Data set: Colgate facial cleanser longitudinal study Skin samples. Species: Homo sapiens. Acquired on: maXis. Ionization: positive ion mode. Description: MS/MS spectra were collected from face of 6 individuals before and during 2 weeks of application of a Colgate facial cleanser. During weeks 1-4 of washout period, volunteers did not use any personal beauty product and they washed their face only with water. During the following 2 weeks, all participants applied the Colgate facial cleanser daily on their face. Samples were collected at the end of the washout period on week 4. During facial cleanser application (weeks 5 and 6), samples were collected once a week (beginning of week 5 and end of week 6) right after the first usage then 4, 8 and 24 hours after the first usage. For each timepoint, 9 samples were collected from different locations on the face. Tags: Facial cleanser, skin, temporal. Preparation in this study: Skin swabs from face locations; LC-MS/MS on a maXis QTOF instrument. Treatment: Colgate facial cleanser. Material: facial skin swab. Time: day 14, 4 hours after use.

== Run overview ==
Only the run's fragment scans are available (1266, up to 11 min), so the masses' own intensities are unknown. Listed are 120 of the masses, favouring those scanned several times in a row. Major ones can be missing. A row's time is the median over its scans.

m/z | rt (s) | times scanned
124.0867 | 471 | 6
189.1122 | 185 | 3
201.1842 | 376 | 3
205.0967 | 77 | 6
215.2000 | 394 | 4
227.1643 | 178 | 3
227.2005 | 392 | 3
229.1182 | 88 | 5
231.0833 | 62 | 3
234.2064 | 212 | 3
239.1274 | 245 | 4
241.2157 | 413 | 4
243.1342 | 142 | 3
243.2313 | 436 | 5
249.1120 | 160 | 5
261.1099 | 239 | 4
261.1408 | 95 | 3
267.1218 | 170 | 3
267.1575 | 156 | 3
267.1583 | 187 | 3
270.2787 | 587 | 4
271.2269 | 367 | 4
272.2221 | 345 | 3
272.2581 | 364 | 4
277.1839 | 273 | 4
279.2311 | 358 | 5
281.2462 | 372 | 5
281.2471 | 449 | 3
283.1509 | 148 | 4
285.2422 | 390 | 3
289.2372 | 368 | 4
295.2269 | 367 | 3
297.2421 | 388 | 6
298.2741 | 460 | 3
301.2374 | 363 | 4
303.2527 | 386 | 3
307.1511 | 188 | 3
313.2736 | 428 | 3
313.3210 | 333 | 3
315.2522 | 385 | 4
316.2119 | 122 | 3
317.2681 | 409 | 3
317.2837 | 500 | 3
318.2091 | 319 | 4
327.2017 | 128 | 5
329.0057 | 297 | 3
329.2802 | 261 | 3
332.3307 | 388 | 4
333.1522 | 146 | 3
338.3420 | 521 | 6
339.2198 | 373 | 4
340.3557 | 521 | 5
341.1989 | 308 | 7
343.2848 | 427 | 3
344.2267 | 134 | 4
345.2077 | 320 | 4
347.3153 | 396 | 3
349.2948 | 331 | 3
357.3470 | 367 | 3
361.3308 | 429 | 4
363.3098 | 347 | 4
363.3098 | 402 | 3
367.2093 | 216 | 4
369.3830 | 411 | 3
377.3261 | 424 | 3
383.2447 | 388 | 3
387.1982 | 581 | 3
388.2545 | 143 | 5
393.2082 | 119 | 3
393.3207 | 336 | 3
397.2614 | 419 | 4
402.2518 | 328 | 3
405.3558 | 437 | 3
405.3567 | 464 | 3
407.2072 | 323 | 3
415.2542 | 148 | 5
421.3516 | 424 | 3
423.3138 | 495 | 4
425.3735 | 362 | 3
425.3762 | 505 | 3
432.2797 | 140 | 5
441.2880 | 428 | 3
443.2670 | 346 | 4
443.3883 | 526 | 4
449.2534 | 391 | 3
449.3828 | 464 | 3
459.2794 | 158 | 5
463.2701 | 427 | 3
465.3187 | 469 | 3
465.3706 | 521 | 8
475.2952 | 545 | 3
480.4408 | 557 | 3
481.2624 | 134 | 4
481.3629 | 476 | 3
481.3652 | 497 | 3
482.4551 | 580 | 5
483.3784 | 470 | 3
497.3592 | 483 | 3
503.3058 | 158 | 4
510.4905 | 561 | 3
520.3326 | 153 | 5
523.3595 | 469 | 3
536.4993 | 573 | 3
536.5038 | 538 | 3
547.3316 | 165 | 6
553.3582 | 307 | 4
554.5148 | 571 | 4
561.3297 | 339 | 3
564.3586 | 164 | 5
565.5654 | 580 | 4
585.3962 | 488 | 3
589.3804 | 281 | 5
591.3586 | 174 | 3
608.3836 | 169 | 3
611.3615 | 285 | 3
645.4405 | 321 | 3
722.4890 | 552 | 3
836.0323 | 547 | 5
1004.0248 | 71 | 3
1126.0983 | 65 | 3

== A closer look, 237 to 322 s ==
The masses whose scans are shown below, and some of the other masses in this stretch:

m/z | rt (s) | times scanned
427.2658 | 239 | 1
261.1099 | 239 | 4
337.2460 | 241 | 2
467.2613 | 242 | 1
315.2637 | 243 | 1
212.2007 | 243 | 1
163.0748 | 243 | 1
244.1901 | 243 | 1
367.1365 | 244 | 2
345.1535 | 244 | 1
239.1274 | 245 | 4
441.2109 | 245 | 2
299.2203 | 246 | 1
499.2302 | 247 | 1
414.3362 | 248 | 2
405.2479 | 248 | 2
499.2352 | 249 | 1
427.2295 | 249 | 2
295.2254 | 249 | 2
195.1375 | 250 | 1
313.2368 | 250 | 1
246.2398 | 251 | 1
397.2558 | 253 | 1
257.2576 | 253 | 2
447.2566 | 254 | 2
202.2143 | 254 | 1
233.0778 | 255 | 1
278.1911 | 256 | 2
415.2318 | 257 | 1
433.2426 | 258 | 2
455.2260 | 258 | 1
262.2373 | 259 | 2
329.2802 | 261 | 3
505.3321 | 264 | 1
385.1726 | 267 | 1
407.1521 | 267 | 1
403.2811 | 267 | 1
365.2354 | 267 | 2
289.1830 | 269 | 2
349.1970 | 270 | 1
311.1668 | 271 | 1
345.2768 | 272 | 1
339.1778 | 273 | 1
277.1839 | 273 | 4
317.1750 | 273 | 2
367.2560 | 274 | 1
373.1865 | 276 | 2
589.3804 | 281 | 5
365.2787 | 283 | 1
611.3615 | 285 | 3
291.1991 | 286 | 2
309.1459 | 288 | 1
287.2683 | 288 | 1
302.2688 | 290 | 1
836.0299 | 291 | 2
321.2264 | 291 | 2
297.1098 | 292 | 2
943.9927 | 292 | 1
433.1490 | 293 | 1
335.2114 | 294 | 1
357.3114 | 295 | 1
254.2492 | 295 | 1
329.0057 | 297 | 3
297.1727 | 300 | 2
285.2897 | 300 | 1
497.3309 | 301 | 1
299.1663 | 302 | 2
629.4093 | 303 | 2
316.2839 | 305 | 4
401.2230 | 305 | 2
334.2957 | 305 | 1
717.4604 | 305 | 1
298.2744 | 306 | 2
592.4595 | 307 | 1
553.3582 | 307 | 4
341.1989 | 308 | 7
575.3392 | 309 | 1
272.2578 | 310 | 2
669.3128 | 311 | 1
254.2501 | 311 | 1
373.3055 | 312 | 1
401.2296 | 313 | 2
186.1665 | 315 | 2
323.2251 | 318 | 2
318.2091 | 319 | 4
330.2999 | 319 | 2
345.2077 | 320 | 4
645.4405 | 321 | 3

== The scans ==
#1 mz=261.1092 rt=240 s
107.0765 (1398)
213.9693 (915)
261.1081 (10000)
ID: Ion formula C13H18NaO4+; adduct and structure open. A better scan would help confirm this.

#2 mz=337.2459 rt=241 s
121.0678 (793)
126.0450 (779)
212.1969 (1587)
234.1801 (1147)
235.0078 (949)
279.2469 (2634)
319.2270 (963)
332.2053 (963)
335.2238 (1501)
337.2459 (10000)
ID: Best ion formula, uncertain: C17H34N2NaO3+. A better scan would help confirm this.

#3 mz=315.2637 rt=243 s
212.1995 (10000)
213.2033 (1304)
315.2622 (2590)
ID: Tentatively 2-[3-(decanoylamino)propyl-dimethylazaniumyl]acetate, CCCCCCCCCC(=O)NCCC[N+](C)(C)CC(=O)[O-] (C17H34N2O3, [M+H]+).
Peak formulas, by exact mass:
  212.1995: C13H26NO+ (loss of C4H9NO2)
  315.2622: precursor
Structure candidates for C17H34N2O3 [M+H]+, most likely first:
  0.54 2-[3-(decanoylamino)propyl-dimethylazaniumyl]acetate, CCCCCCCCCC(=O)NCCC[N+](C)(C)CC(=O)[O-]
  0.46 not listed

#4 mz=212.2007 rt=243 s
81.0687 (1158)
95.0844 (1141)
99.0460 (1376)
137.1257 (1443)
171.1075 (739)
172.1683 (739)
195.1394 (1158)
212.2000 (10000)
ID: Best ion formula, uncertain: C13H26NO+.

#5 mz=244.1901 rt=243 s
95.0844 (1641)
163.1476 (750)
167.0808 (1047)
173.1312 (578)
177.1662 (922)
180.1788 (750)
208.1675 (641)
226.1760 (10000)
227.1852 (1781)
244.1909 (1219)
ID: Ion formula C13H26NO3+; adduct and structure open. A better scan would help confirm this.

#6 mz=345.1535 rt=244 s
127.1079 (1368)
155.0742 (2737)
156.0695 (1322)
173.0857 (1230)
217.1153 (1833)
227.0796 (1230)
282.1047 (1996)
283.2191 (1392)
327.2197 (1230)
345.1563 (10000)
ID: Best ion formula, uncertain: C16H25O8+. The call may need more than this one scan. Some main peaks are unassigned, so the spectrum may be mixed.

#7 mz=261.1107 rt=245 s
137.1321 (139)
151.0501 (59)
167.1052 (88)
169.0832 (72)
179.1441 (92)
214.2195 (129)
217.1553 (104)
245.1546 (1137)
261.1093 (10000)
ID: Best ion formula, uncertain: C13H18NaO4+. A better scan would help confirm this.

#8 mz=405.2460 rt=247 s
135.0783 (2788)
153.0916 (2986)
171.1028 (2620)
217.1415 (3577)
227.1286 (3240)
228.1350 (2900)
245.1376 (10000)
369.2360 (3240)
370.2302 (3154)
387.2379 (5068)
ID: Ion formula C20H37O8+; adduct and structure open. A better scan would help confirm this.

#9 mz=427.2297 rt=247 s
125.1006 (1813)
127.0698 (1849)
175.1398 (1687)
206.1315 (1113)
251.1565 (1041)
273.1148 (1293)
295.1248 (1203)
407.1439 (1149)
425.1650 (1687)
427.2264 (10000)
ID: Ion formula C20H36NaO8+; adduct and structure open. This ion alone may not settle the call.

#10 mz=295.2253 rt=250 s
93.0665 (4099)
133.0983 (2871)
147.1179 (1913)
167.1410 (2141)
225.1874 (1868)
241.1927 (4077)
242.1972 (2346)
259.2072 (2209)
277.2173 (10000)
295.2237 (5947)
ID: Ion formula C18H31O3+; adduct and structure open.

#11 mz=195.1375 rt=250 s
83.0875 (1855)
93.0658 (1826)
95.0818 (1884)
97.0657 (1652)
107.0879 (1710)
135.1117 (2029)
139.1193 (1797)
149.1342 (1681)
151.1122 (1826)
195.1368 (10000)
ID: Ion formula C12H19O2+; adduct and structure open.

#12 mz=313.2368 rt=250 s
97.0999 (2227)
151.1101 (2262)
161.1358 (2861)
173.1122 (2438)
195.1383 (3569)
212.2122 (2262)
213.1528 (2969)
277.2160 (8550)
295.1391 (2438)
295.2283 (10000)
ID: Ion C18H33O4+, likely [M+H]+ of C18H32O4; structure open.
Peak formulas, by exact mass:
  97.0999: C7H13+
  195.1383: C12H19O2+ (loss of C6H14O2)
  277.2160: C18H29O2+ (loss of 2 H2O)
  295.2283: C18H31O3+ (loss of H2O)

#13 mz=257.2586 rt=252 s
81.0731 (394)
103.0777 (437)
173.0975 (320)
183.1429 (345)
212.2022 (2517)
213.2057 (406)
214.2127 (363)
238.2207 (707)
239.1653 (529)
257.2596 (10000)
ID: Ion formula C15H33N2O+; adduct and structure open. A better scan would help confirm this.

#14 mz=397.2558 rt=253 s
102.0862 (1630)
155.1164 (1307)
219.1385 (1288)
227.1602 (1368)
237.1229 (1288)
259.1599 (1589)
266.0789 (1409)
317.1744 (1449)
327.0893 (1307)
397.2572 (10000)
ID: Best ion formula, uncertain: C20H38NaO6+. This ion alone may not settle the call.

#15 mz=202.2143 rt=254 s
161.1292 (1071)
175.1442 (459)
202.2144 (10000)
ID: Best ion formula, uncertain: C12H28NO+. A better scan would help confirm this.

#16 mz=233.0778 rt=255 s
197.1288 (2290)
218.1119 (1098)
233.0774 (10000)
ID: Best ion formula, uncertain: C11H14NaO4+. A better scan would help confirm this.

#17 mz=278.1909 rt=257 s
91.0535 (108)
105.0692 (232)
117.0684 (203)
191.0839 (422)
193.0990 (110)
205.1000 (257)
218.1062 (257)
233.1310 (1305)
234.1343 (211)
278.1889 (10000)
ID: Best ion formula, uncertain: C20H24N+. A better scan would help confirm this.
Peak formulas, by exact mass:
  91.0535: C7H7+ (loss of C13H17N)
  105.0692: C8H9+ (loss of C12H15N)
  117.0684: C9H9+ (loss of C11H15N)
  191.0839: C15H11+ (loss of C5H13N)
  205.1000: C16H13+ (loss of C4H11N)
  233.1310: C18H17+ (loss of C2H7N)
  278.1889: precursor

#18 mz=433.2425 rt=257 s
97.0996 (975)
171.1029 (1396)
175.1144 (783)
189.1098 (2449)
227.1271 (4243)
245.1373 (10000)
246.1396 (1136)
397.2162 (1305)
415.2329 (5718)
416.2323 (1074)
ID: Best ion formula, uncertain: C21H37O9+.
Peak formulas, by exact mass:
  227.1271: C12H19O4+
  245.1373: C12H21O5+ (loss of C9H16O4)
  415.2329: C21H35O8+ (loss of H2O)

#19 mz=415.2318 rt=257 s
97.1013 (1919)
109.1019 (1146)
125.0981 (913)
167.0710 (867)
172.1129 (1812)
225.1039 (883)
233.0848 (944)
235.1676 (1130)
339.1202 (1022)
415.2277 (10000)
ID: Precursor loses C6H12O6 to 235.1676. Fragments with one fitting formula: 172.1129 C12H14N+, 109.1019 C8H13+, 97.1013 C7H13+. No formula scored well. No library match.

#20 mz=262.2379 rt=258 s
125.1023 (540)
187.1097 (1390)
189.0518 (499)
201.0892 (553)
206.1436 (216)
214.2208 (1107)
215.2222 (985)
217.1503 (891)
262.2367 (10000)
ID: Ion formula C14H32NO3+; adduct and structure open. A better scan would help confirm this.

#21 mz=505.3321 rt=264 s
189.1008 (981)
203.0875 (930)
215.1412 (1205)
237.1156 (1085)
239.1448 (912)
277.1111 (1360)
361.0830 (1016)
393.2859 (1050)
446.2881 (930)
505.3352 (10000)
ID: Best ion formula, uncertain: C24H50NaO9+. This ion alone may not settle the call.

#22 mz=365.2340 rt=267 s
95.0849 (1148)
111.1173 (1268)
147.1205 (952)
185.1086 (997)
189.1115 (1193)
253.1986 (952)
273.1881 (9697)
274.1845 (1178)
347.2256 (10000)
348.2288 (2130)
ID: Best ion formula, uncertain: C21H33O5+. A better scan would help confirm this.

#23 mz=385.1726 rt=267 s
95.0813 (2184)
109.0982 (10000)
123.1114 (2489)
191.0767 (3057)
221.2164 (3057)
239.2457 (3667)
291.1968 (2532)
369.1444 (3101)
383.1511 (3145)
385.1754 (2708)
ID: No formula scored well. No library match.

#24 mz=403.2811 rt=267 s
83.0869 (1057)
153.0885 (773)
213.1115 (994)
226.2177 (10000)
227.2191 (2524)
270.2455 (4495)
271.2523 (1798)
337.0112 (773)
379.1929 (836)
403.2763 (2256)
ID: [M+H]+ of C20H38N2O6; a weak lead is CCCCCCCCCCCC(=O)NCCN(CCOCC(=O)O)CC(=O)O or something close to it. A better scan would help confirm this.
Peak formulas, by exact mass:
  213.1115: C11H17O4+ (loss of C9H22N2O2)
  226.2177: C14H28NO+ (loss of C6H11NO5)
  403.2763: precursor

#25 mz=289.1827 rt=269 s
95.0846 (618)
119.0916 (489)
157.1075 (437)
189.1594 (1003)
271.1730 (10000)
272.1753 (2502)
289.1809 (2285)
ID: Ion C15H29O3S+, likely [M+H]+ of C15H28O3S; structure open. A better scan would help confirm this.
Peak formulas, by exact mass:
  95.0846: C7H11+ (loss of C8H18O3S)
  271.1730: C15H27O2S+ (loss of H2O)
  289.1809: precursor

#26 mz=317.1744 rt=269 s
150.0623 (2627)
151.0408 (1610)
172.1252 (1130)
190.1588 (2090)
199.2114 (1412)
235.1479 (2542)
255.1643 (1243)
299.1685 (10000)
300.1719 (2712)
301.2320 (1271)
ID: Best ion formula, uncertain: C19H25O4+. A better scan would help confirm this.

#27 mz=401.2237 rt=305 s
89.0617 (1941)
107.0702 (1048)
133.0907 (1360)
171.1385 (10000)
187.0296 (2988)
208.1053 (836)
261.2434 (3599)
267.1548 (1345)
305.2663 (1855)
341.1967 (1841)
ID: Fragments with one fitting formula: 171.1385 C10H19O2+, 107.0702 C4H11O3+. No formula scored well. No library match.

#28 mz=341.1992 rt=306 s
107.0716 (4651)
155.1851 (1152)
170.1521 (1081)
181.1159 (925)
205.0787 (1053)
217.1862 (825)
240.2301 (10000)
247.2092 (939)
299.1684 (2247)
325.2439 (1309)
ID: Best ion formula, uncertain: C15H33O6S+. A better scan would help confirm this.

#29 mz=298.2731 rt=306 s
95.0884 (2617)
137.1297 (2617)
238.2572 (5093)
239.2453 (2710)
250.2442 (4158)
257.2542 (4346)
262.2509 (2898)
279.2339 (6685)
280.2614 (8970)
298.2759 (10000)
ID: Ion formula C18H36NO2+; adduct and structure open. Some main peaks are unassigned, so the spectrum may be mixed.

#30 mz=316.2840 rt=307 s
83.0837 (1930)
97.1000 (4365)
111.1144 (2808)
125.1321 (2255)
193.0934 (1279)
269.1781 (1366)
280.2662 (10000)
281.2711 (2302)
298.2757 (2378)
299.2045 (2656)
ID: Ion formula C18H38NO3+; adduct and structure open.

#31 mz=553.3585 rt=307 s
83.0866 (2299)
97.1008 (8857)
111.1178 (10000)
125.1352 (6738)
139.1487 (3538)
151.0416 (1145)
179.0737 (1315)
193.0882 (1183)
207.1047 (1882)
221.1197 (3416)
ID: Fragments with one fitting formula: 139.1487 C10H19+, 111.1178 C8H15+, 97.1008 C7H13+, 83.0866 C6H11+. No formula scored well. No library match.

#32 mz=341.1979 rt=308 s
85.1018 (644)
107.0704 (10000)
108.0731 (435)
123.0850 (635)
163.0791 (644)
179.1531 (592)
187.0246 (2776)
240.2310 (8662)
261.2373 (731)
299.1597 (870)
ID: Best ion formula, uncertain: C15H33O6S+. A better scan would help confirm this.

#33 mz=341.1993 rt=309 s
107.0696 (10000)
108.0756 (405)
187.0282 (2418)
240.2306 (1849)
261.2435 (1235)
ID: [M+H]+ of C15H32O6S; a weak lead is 2-(2-undecoxyethoxy)ethyl hydrogen sulfate, CCCCCCCCCCCOCCOCCOS(=O)(=O)O or something close to it. Likely class: Organic sulfuric acids and derivatives. A better scan would help confirm this.
Peak formulas, by exact mass:
  107.0696: C4H11O3+
  187.0282: C4H11O6S+ (loss of C11H22)
  261.2435: C15H33O3+ (loss of SO3)

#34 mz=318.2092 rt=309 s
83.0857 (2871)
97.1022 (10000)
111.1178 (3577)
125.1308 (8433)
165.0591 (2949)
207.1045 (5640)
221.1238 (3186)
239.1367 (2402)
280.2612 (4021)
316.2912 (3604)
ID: Best ion formula, uncertain: C16H32NO3S+. Some main peaks are unassigned, so the spectrum may be mixed.

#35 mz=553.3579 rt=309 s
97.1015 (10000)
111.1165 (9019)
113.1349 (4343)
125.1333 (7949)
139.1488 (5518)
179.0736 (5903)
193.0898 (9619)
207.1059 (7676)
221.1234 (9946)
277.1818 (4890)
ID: Fragments with one fitting formula: 139.1488 C10H19+, 125.1333 C9H17+, 111.1165 C8H15+, 97.1015 C7H13+. No formula scored well. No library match.

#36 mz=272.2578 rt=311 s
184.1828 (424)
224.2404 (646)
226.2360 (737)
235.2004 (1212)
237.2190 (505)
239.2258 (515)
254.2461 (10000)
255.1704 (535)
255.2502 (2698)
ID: Ion C16H34NO2+, likely [M+H]+ of C16H33NO2; structure open. A better scan would help confirm this.
Peak formulas, by exact mass:
  237.2190: C16H29O+ (loss of H2O + NH3)
  254.2461: C16H32NO+ (loss of H2O)

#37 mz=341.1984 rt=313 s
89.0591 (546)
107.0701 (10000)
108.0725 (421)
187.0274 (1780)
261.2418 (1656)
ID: [M+H]+ of C15H32O6S; a weak lead is 2-(2-undecoxyethoxy)ethyl hydrogen sulfate, CCCCCCCCCCCOCCOCCOS(=O)(=O)O or something close to it. Likely class: Organic sulfuric acids and derivatives.
Peak formulas, by exact mass:
  89.0591: C4H9O2+
  107.0701: C4H11O3+
  187.0274: C4H11O6S+ (loss of C11H22)
  261.2418: C15H33O3+ (loss of SO3)

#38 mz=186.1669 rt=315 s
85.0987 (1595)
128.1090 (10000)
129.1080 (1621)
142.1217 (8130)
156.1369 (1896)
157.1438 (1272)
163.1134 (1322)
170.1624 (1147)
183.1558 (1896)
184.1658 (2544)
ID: No formula scored well. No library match.

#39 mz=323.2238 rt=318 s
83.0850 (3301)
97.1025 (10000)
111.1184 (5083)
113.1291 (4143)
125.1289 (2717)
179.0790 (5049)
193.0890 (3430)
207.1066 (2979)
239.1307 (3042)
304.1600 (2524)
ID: Best ion formula, uncertain: C16H35O4S+.

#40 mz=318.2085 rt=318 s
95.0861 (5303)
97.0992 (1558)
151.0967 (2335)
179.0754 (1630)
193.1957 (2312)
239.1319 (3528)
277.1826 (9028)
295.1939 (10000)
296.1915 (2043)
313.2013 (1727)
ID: Best ion formula, uncertain: C16H32NO3S+. A better scan would help confirm this.

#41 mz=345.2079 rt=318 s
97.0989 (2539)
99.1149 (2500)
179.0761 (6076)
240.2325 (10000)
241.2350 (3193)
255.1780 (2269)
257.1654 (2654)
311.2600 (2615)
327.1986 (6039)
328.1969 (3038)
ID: Precursor loses H2O to 327.1986. No formula scored well. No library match.

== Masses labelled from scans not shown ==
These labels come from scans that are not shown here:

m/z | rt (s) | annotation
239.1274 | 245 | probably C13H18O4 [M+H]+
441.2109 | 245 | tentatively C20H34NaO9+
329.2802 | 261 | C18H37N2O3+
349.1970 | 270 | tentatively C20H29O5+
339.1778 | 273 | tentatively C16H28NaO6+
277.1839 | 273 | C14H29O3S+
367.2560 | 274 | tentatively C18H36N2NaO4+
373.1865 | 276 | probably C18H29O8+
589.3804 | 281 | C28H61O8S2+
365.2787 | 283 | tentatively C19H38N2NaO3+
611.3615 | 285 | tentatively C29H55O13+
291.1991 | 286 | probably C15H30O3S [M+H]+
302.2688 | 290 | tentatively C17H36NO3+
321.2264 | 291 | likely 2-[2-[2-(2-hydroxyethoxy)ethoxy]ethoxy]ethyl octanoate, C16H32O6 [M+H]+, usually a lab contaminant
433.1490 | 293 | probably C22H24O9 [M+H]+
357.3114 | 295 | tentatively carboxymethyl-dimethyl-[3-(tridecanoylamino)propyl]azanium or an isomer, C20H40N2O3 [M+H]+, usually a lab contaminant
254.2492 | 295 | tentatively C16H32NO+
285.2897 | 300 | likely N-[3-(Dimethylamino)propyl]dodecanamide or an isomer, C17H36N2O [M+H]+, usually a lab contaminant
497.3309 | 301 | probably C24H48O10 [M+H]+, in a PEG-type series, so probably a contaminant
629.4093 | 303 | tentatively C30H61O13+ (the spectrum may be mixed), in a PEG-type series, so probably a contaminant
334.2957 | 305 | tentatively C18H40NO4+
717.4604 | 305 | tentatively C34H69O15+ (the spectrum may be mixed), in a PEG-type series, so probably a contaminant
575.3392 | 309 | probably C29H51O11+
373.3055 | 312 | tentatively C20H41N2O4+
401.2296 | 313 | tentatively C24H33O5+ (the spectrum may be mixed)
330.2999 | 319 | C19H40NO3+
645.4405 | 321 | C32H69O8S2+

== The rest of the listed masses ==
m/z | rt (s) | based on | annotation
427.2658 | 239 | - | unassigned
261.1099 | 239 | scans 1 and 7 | probably C13H18NaO4+
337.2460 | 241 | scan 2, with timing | probably [M+Na]+ of the molecule that gives 315.2637 (C17H34N2O3), usually a lab contaminant
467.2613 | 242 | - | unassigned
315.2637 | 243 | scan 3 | tentatively 2-[3-(decanoylamino)propyl-dimethylazaniumyl]acetate, C17H34N2O3 [M+H]+, usually a lab contaminant
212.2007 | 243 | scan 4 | tentatively C13H26NO+
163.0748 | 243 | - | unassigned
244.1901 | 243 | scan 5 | probably C13H26NO3+
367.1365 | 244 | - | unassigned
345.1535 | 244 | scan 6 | tentatively C16H25O8+ (the spectrum may be mixed)
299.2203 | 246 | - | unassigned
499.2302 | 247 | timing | probably [2M+Na]+ of the molecule that gives 239.1274 (C13H18O4)
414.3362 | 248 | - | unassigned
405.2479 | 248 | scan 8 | probably C20H37O8+
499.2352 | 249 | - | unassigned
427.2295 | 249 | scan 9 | probably C20H36NaO8+
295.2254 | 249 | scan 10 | probably C18H31O3+
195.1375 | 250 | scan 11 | probably C12H19O2+
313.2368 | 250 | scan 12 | probably C18H32O4 [M+H]+
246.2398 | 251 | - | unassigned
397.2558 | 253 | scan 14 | tentatively C20H38NaO6+
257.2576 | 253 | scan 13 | probably C15H33N2O+
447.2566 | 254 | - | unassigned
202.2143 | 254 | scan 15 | tentatively C12H28NO+
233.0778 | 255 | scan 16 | tentatively C11H14NaO4+
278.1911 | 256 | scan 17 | tentatively C20H24N+
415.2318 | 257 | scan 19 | unassigned
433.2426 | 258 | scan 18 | tentatively C21H37O9+
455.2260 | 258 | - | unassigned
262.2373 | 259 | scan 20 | probably C14H32NO3+
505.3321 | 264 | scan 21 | tentatively C24H50NaO9+
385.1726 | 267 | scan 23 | unassigned
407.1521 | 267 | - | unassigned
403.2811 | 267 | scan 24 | tentatively CCCCCCCCCCCC(=O)NCCN(CCOCC(=O)O)CC(=O)O or an isomer, C20H38N2O6 [M+H]+, usually a lab contaminant
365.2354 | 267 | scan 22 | tentatively C21H33O5+
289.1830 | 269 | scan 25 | probably C15H28O3S [M+H]+
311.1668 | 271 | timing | probably [M+Na]+ of the molecule that gives 289.1830 (C15H28O3S)
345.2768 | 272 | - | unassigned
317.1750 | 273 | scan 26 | tentatively C19H25O4+
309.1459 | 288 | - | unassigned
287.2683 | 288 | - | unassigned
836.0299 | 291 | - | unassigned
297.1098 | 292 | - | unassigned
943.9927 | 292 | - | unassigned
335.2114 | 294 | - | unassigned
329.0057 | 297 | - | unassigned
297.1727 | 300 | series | likely an ethoxylated polymer, one of a series 44.026 Da apart in neutral mass
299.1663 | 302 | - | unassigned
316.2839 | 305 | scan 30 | probably C18H38NO3+
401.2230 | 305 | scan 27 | unassigned
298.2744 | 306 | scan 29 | probably C18H36NO2+ (the spectrum may be mixed)
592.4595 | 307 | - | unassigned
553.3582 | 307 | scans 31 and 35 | unassigned
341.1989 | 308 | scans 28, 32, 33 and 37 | tentatively 2-(2-undecoxyethoxy)ethyl hydrogen sulfate or an isomer, C15H32O6S [M+H]+, usually a lab contaminant
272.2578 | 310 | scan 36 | probably C16H33NO2 [M+H]+
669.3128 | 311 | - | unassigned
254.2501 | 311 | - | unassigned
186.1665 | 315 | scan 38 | unassigned
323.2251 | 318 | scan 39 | tentatively C16H35O4S+
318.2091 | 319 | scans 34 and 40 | tentatively C16H32NO3S+ (the spectrum may be mixed)
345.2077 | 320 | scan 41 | unassigned

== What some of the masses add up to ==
- At 243 s, 2 masses probably come from one molecule, tentatively 2-[3-(decanoylamino)propyl-dimethylazaniumyl]acetate (C17H34N2O3), usually a lab contaminant: 315.2637 [M+H]+ and 337.2460 [M+Na]+.
- At 245 s, 2 masses probably come from one molecule, C13H18O4: 239.1274 [M+H]+ and 499.2302 [2M+Na]+.
- At 269 s, 2 masses probably come from one molecule, C15H28O3S: 289.1830 [M+H]+ and 311.1668 [M+Na]+.